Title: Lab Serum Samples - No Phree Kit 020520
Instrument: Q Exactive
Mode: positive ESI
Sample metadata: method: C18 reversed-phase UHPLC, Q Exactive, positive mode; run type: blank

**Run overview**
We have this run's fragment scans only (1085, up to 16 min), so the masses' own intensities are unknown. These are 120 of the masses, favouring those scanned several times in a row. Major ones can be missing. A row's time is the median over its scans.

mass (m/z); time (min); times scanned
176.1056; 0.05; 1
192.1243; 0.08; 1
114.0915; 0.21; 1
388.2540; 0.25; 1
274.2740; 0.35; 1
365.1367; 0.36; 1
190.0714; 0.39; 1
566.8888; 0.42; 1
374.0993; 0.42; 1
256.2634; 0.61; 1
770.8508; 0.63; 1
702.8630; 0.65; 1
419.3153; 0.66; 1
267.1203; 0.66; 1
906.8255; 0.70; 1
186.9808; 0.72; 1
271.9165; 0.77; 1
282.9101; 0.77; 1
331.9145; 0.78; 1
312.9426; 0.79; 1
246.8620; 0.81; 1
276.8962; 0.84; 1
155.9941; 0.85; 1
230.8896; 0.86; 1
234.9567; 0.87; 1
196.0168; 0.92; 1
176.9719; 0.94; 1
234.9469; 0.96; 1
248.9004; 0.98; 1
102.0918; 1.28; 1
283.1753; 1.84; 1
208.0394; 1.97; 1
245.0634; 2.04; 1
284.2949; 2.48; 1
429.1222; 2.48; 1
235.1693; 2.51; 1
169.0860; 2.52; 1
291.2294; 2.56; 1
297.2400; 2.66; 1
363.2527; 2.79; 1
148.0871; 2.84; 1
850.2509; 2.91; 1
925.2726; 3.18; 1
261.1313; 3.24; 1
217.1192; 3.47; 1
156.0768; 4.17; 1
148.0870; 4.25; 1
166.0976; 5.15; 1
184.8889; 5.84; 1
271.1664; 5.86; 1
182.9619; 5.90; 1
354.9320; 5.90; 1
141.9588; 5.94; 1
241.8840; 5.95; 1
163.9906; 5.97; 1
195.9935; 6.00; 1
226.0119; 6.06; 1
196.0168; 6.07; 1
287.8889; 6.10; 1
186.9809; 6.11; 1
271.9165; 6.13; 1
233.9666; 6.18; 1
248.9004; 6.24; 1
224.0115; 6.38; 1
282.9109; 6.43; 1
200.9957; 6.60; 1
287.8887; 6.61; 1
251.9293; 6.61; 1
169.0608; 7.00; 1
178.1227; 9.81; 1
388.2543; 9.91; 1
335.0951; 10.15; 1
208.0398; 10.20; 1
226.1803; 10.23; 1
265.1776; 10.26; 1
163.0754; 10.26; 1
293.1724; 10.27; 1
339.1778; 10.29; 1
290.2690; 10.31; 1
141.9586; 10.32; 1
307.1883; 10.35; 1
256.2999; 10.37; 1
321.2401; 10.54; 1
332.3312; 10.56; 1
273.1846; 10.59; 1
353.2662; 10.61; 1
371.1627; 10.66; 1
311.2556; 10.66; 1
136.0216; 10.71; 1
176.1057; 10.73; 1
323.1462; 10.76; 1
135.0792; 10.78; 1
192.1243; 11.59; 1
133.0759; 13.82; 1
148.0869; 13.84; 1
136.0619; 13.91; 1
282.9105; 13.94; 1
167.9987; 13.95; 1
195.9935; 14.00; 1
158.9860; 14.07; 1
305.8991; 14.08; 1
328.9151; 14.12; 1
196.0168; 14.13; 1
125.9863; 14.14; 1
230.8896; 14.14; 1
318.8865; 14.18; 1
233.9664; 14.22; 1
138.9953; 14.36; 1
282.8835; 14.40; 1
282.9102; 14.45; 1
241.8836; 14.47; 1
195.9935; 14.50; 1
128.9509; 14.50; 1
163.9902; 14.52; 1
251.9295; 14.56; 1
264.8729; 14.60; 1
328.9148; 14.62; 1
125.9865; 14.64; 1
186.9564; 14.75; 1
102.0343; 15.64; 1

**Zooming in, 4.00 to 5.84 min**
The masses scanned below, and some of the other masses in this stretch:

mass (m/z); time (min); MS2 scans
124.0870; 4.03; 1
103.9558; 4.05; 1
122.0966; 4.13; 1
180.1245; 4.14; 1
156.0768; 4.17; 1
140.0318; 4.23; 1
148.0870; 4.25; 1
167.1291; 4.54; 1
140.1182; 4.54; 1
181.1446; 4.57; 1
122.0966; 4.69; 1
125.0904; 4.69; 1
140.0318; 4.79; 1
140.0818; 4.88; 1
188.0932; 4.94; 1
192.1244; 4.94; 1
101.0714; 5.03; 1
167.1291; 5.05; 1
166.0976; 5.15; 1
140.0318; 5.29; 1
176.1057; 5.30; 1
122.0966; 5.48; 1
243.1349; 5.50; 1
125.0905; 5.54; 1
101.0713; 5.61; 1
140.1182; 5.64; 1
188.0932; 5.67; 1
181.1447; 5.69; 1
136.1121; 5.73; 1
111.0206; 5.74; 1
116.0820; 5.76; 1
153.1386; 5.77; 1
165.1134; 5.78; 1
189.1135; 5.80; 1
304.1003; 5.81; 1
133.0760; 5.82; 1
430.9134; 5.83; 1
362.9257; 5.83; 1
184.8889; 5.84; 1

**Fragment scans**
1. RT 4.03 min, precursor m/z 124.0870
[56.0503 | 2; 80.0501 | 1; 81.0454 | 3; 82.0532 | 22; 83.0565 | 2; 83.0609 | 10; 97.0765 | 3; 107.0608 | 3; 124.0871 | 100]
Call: Composition C6H10N3+; not identified further. (p = 1.00).
Peak assignments: 124.0871 C6H10N3+ (precursor) | 107.0608 C6H7N2+ loss of NH3 | 97.0765 C5H9N2+ loss of HCN | 83.0609 C4H7N2+ loss of C2H3N | 81.0454 C4H5N2+ loss of C2H5N | 80.0501 C5H6N+ loss of CH4N2 | 56.0503 C3H6N+ loss of C3H4N2

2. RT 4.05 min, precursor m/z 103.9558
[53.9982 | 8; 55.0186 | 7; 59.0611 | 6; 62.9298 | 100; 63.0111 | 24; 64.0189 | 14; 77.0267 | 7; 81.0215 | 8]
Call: No formula scored well. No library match.

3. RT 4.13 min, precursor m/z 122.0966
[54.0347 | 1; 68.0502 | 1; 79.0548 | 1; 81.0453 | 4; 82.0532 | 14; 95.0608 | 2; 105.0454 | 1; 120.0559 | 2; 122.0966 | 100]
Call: Ion formula probably C8H12N+.

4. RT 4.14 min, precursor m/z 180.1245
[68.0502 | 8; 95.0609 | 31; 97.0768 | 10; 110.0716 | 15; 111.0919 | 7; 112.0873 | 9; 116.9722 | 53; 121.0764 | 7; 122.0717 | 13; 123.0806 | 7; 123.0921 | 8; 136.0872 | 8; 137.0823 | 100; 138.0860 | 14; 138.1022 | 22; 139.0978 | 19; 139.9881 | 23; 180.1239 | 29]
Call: Composition C8H14N5+; not identified further. (p = 0.93).
Peak assignments: 180.1239 C8H14N5+ (precursor) | 139.0978 C6H11N4+ loss of C2H3N | 138.1022 C7H12N3+ loss of CH2N2 | 137.0823 C6H9N4+ loss of C2H5N | 136.0872 C7H10N3+ loss of CH4N2 | 123.0921 C7H11N2+ loss of CH3N3 | 122.0717 C6H8N3+ loss of C2H6N2 | 121.0764 C7H9N2+ loss of CH5N3 | 112.0873 C5H10N3+ loss of C3H4N2 | 111.0919 C6H11N2+ loss of C2H3N3 | 110.0716 C5H8N3+ loss of C3H6N2 | 97.0768 C5H9N2+ loss of C3H5N3 | 95.0609 C5H7N2+ loss of C3H7N3 | 68.0502 C4H6N+ loss of C4H8N4

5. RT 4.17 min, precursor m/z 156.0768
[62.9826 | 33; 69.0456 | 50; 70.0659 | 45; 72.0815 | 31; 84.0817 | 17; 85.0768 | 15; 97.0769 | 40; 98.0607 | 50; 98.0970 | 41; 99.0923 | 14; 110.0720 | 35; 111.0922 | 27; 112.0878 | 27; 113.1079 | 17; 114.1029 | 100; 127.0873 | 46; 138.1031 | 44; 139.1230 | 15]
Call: Likely formula C6H9N3O2 ([M+H]+, ion C6H10N3O2+).

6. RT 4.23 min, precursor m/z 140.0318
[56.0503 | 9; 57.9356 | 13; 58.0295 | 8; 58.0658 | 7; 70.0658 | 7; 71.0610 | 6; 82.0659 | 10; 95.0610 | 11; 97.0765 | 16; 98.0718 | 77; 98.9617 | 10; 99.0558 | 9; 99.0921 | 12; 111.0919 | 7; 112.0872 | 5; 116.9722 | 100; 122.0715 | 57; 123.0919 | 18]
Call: Low-mass fragments fit 58.0295 C2H4NO+, 56.0503 C3H6N+. No formula scored well. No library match.

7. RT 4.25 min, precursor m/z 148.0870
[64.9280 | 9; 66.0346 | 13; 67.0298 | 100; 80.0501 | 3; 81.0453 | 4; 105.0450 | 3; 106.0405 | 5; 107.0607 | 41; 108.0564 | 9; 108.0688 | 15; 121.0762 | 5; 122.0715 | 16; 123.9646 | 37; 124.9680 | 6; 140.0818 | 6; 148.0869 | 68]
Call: Composition C8H10N3+; not identified further. (p = 0.93).
Peak assignments: 148.0869 C8H10N3+ (precursor) | 122.0715 C6H8N3+ loss of C2H2 | 121.0762 C7H9N2+ loss of HCN | 108.0688 C6H8N2+• | 108.0564 C5H6N3+ loss of C3H4 | 107.0607 C6H7N2+ loss of C2H3N | 106.0405 C5H4N3+ loss of C3H6 | 67.0298 C3H3N2+ loss of C5H7N | 66.0346 C4H4N+ loss of C4H6N2

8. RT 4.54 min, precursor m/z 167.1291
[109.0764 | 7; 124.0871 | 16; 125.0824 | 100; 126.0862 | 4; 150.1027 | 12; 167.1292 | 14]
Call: Composition C8H15N4+; not identified further. (p = 1.00).
Peak assignments: 167.1292 C8H15N4+ (precursor) | 150.1027 C8H12N3+ loss of NH3 | 125.0824 C5H9N4+ loss of C3H6 | 124.0871 C6H10N3+ loss of C2H5N | 109.0764 C6H9N2+ loss of C2H6N2

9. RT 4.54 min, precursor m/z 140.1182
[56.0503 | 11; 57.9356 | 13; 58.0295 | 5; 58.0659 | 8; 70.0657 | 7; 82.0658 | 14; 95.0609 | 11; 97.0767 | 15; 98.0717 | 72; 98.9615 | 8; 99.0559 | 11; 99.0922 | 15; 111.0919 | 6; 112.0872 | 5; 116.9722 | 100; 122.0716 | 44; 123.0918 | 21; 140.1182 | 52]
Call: Composition C7H14N3+; not identified further.

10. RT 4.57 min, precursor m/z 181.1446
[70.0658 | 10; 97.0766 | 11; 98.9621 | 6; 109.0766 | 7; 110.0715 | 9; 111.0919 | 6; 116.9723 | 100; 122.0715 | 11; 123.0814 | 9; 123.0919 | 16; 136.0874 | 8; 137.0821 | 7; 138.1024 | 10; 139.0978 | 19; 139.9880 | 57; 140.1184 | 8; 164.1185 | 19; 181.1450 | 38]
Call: Composition C9H17N4+; not identified further. This ion alone may not settle the call.

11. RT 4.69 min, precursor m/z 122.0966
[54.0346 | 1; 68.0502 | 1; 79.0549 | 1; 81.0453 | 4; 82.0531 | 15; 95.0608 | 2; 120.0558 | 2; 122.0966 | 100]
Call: Ion formula probably C8H12N+.

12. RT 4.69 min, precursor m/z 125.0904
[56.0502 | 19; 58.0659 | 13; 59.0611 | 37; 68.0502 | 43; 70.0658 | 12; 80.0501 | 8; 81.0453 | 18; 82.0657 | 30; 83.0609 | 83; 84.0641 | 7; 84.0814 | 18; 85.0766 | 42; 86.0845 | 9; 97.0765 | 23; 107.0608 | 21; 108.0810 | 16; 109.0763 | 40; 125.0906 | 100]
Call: No formula scored well. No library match.

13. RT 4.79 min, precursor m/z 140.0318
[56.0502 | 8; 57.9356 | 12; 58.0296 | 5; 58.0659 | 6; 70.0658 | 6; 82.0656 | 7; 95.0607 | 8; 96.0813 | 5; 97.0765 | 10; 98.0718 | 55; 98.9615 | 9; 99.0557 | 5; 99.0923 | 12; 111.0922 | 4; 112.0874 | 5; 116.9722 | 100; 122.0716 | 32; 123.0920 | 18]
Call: Low-mass fragments fit 56.0502 C3H6N+. No formula scored well. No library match.

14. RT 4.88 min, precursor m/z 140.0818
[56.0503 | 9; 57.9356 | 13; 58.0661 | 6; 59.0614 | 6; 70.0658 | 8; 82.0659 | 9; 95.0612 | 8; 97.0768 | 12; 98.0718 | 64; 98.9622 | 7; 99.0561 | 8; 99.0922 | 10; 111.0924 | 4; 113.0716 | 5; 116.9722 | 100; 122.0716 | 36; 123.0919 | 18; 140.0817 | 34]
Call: Likely formula C6H9N3O ([M+H]+, ion C6H10N3O+).

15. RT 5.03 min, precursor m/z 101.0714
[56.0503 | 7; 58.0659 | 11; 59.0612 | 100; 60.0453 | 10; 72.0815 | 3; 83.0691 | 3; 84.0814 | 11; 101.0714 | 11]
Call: Likely formula C4H8N2O ([M+H]+, ion C4H9N2O+). (p = 0.81).
Peak assignments: 101.0714 C4H9N2O+ (precursor) | 60.0453 C2H6NO+ loss of C2H3N | 59.0612 C2H7N2+ loss of C2H2O | 58.0659 C3H8N+ loss of HNCO | 56.0503 C3H6N+ loss of CH3NO

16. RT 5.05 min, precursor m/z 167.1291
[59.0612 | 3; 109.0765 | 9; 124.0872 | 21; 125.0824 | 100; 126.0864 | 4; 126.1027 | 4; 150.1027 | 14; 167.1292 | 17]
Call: Composition C8H15N4+; not identified further. (p = 1.00).
Peak assignments: 167.1292 C8H15N4+ (precursor) | 150.1027 C8H12N3+ loss of NH3 | 126.1027 C6H12N3+ loss of C2H3N | 125.0824 C5H9N4+ loss of C3H6 | 124.0872 C6H10N3+ loss of C2H5N | 109.0765 C6H9N2+ loss of C2H6N2

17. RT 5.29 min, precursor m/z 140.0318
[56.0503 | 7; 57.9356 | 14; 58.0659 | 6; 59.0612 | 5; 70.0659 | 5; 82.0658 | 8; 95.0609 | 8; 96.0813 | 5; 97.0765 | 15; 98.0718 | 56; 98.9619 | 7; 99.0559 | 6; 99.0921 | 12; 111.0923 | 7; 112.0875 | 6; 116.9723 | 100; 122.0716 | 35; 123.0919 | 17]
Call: No formula scored well. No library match.

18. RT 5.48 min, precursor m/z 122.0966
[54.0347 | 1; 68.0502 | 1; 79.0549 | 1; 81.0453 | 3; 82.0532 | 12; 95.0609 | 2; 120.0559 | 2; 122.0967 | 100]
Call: Ion formula probably C8H12N+.

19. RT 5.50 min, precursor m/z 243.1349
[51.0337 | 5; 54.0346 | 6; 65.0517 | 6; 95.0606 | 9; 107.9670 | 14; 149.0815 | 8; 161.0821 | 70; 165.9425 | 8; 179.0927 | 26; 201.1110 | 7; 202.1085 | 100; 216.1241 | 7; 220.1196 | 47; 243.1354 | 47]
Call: Ion formula probably C12H15N6+. This ion alone may not settle the call. (p = 0.84).
Peak assignments: 243.1354 C12H15N6+ (precursor) | 202.1085 C10H12N5+ loss of C2H3N | 161.0821 C8H9N4+ loss of C4H6N2 | 95.0606 C5H7N2+ loss of C7H8N4 | 54.0346 C3H4N+ loss of C9H11N5

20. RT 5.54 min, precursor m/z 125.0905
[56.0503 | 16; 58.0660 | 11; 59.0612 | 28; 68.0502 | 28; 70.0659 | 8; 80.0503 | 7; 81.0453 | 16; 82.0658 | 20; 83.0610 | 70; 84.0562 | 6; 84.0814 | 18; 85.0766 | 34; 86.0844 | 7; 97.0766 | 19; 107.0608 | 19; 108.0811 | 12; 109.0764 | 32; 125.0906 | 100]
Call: Likely formula C6H9N3 ([M+H]+, ion C6H10N3+). The selected precursor is its M+1 isotope peak. (p = 0.70)

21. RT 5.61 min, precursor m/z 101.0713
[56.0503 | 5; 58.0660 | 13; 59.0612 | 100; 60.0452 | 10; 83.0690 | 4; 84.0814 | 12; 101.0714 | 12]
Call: Likely formula C4H8N2O ([M+H]+, ion C4H9N2O+). (p = 0.81).
Peak assignments: 101.0714 C4H9N2O+ (precursor) | 60.0452 C2H6NO+ loss of C2H3N | 59.0612 C2H7N2+ loss of C2H2O | 58.0660 C3H8N+ loss of HNCO | 56.0503 C3H6N+ loss of CH3NO

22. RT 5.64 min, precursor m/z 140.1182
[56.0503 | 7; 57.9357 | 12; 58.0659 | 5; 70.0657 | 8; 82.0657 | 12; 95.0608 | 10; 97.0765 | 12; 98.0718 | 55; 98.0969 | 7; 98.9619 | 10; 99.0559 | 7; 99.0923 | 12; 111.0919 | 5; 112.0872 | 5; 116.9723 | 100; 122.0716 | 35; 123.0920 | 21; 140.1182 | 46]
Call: Composition C7H14N3+; not identified further.

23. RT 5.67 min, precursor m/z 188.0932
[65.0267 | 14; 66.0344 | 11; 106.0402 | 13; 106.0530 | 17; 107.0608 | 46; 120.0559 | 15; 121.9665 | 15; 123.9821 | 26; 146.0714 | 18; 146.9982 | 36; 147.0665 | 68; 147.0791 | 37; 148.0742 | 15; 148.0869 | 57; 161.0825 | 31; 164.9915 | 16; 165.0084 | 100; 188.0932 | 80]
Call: Composition C9H10N5+; not identified further. A better scan would help confirm this. (p = 0.96).
Peak assignments: 188.0932 C9H10N5+ (precursor) | 161.0825 C8H9N4+ loss of HCN | 148.0869 C8H10N3+ loss of CN2 | 148.0742 C7H8N4+• | 147.0791 C8H9N3+• | 147.0665 C7H7N4+ loss of C2H3N | 146.0714 C8H8N3+ loss of CH2N2 | 120.0559 C6H6N3+ loss of C3H4N2 | 107.0608 C6H7N2+ loss of C3H3N3 | 106.0530 C6H6N2+• | 106.0402 C5H4N3+ loss of C4H6N2 | 66.0344 C4H4N+ loss of C5H6N4 | 65.0267 C4H3N+•

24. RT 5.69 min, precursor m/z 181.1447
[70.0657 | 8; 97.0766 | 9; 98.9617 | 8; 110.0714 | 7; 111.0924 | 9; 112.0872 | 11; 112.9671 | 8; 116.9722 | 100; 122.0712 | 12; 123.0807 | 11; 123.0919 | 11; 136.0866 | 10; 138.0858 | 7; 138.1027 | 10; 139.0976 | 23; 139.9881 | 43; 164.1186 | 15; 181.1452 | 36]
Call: Composition C9H17N4+; not identified further. This ion alone may not settle the call. Some main peaks are unassigned, so the spectrum may be mixed.

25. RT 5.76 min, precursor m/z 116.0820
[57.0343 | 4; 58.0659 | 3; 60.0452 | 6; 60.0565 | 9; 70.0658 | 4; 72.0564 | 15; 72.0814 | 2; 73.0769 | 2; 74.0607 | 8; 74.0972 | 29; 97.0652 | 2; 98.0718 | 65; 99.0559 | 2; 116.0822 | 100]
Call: Composition C4H10N3O+; not identified further. (p = 1.00).
Possible structures for C4H9N3O [M+H]+ (probability): 2-amino-1,4,5,6-tetrahydropyrimidin-6-ol, NC1=NCCC(O)N1 0.34 | 2-(3-oxopropyl)guanidine, NC(N)=NCCC=O 0.04 | none of these 0.62
Peak assignments: 116.0822 C4H10N3O+ (precursor) | 98.0718 C4H8N3+ loss of H2O | 74.0607 C3H8NO+ loss of CH2N2 | 60.0452 C2H6NO+ loss of C2H4N2 | 58.0659 C3H8N+ loss of CH2N2O | 57.0343 C3H5O+ loss of CH5N3

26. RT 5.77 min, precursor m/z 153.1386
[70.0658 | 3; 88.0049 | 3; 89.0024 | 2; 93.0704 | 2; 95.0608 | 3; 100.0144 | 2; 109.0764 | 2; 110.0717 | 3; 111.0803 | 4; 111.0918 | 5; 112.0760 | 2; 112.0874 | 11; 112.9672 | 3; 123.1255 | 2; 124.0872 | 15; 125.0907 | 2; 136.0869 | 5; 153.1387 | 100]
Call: Ion formula probably C9H17N2+.

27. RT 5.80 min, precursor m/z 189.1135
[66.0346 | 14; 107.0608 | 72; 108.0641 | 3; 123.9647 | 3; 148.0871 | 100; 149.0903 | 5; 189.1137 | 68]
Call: Composition C10H13N4+; not identified further. (p = 0.99).
Peak assignments: 189.1137 C10H13N4+ (precursor) | 148.0871 C8H10N3+ loss of C2H3N | 107.0608 C6H7N2+ loss of C4H6N2 | 66.0346 C4H4N+ loss of C6H9N3

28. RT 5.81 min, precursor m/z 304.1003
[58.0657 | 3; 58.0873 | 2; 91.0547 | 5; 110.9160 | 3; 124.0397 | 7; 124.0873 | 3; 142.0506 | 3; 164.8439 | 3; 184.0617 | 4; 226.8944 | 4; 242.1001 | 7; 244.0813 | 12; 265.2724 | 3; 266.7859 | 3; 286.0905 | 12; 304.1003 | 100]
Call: Ion formula probably C10H19NNaO8+. (p = 0.61).
Peak assignments: 304.1003 C10H19NNaO8+ (precursor) | 286.0905 C10H17NNaO7+ loss of H2O | 242.1001 C9H17NNaO5+ loss of CH2O3 | 184.0617 C8H10NO4+ | 142.0506 C6H8NO3+ | 124.0397 C6H6NO2+ | 91.0547 C7H7+ | 58.0657 C3H8N+

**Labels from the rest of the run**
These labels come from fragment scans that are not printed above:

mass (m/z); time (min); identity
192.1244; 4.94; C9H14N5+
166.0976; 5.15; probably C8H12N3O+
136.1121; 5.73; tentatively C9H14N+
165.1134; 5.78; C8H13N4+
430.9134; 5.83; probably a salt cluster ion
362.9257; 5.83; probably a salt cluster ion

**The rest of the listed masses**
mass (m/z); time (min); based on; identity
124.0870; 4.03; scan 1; C6H10N3+
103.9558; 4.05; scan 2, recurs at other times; unknown (perhaps background, or a peak's tail)
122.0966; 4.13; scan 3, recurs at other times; tentatively C8H12N+ (perhaps background, or a peak's tail)
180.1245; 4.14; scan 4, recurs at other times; C8H14N5+ (perhaps background, or a peak's tail)
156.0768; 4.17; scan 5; probably C6H9N3O2 [M+H]+
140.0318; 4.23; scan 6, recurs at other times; unknown (perhaps background, or a peak's tail)
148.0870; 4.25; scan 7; C8H10N3+
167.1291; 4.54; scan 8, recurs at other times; C8H15N4+ (perhaps background, or a peak's tail)
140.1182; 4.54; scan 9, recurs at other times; probably C7H14N3+ (perhaps background, or a peak's tail)
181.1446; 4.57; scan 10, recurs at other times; probably C9H17N4+ (perhaps background, or a peak's tail)
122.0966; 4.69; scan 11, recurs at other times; tentatively C8H12N+ (perhaps background, or a peak's tail)
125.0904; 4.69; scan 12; unknown
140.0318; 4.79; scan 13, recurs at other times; unknown (perhaps background, or a peak's tail)
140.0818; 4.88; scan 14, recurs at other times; probably C6H9N3O [M+H]+ (perhaps background, or a peak's tail)
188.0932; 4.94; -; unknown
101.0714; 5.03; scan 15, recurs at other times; probably C4H8N2O [M+H]+ (perhaps background, or a peak's tail)
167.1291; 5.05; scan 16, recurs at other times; C8H15N4+ (perhaps background, or a peak's tail)
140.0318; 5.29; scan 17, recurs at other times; unknown (perhaps background, or a peak's tail)
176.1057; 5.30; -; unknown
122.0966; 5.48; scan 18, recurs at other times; tentatively C8H12N+ (perhaps background, or a peak's tail)
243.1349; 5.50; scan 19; tentatively C12H15N6+
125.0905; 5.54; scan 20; perhaps an isotope peak of C6H10N3+
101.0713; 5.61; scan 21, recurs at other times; probably C4H8N2O [M+H]+ (perhaps background, or a peak's tail)
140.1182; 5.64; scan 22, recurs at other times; probably C7H14N3+ (perhaps background, or a peak's tail)
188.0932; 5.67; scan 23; probably C9H10N5+
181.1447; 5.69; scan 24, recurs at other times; probably C9H17N4+ (the spectrum may be mixed) (perhaps background, or a peak's tail)
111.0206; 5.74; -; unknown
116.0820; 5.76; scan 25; C4H10N3O+
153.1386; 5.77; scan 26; tentatively C9H17N2+
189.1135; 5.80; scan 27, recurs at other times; C10H13N4+ (perhaps background, or a peak's tail)
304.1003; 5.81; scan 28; tentatively C10H19NNaO8+
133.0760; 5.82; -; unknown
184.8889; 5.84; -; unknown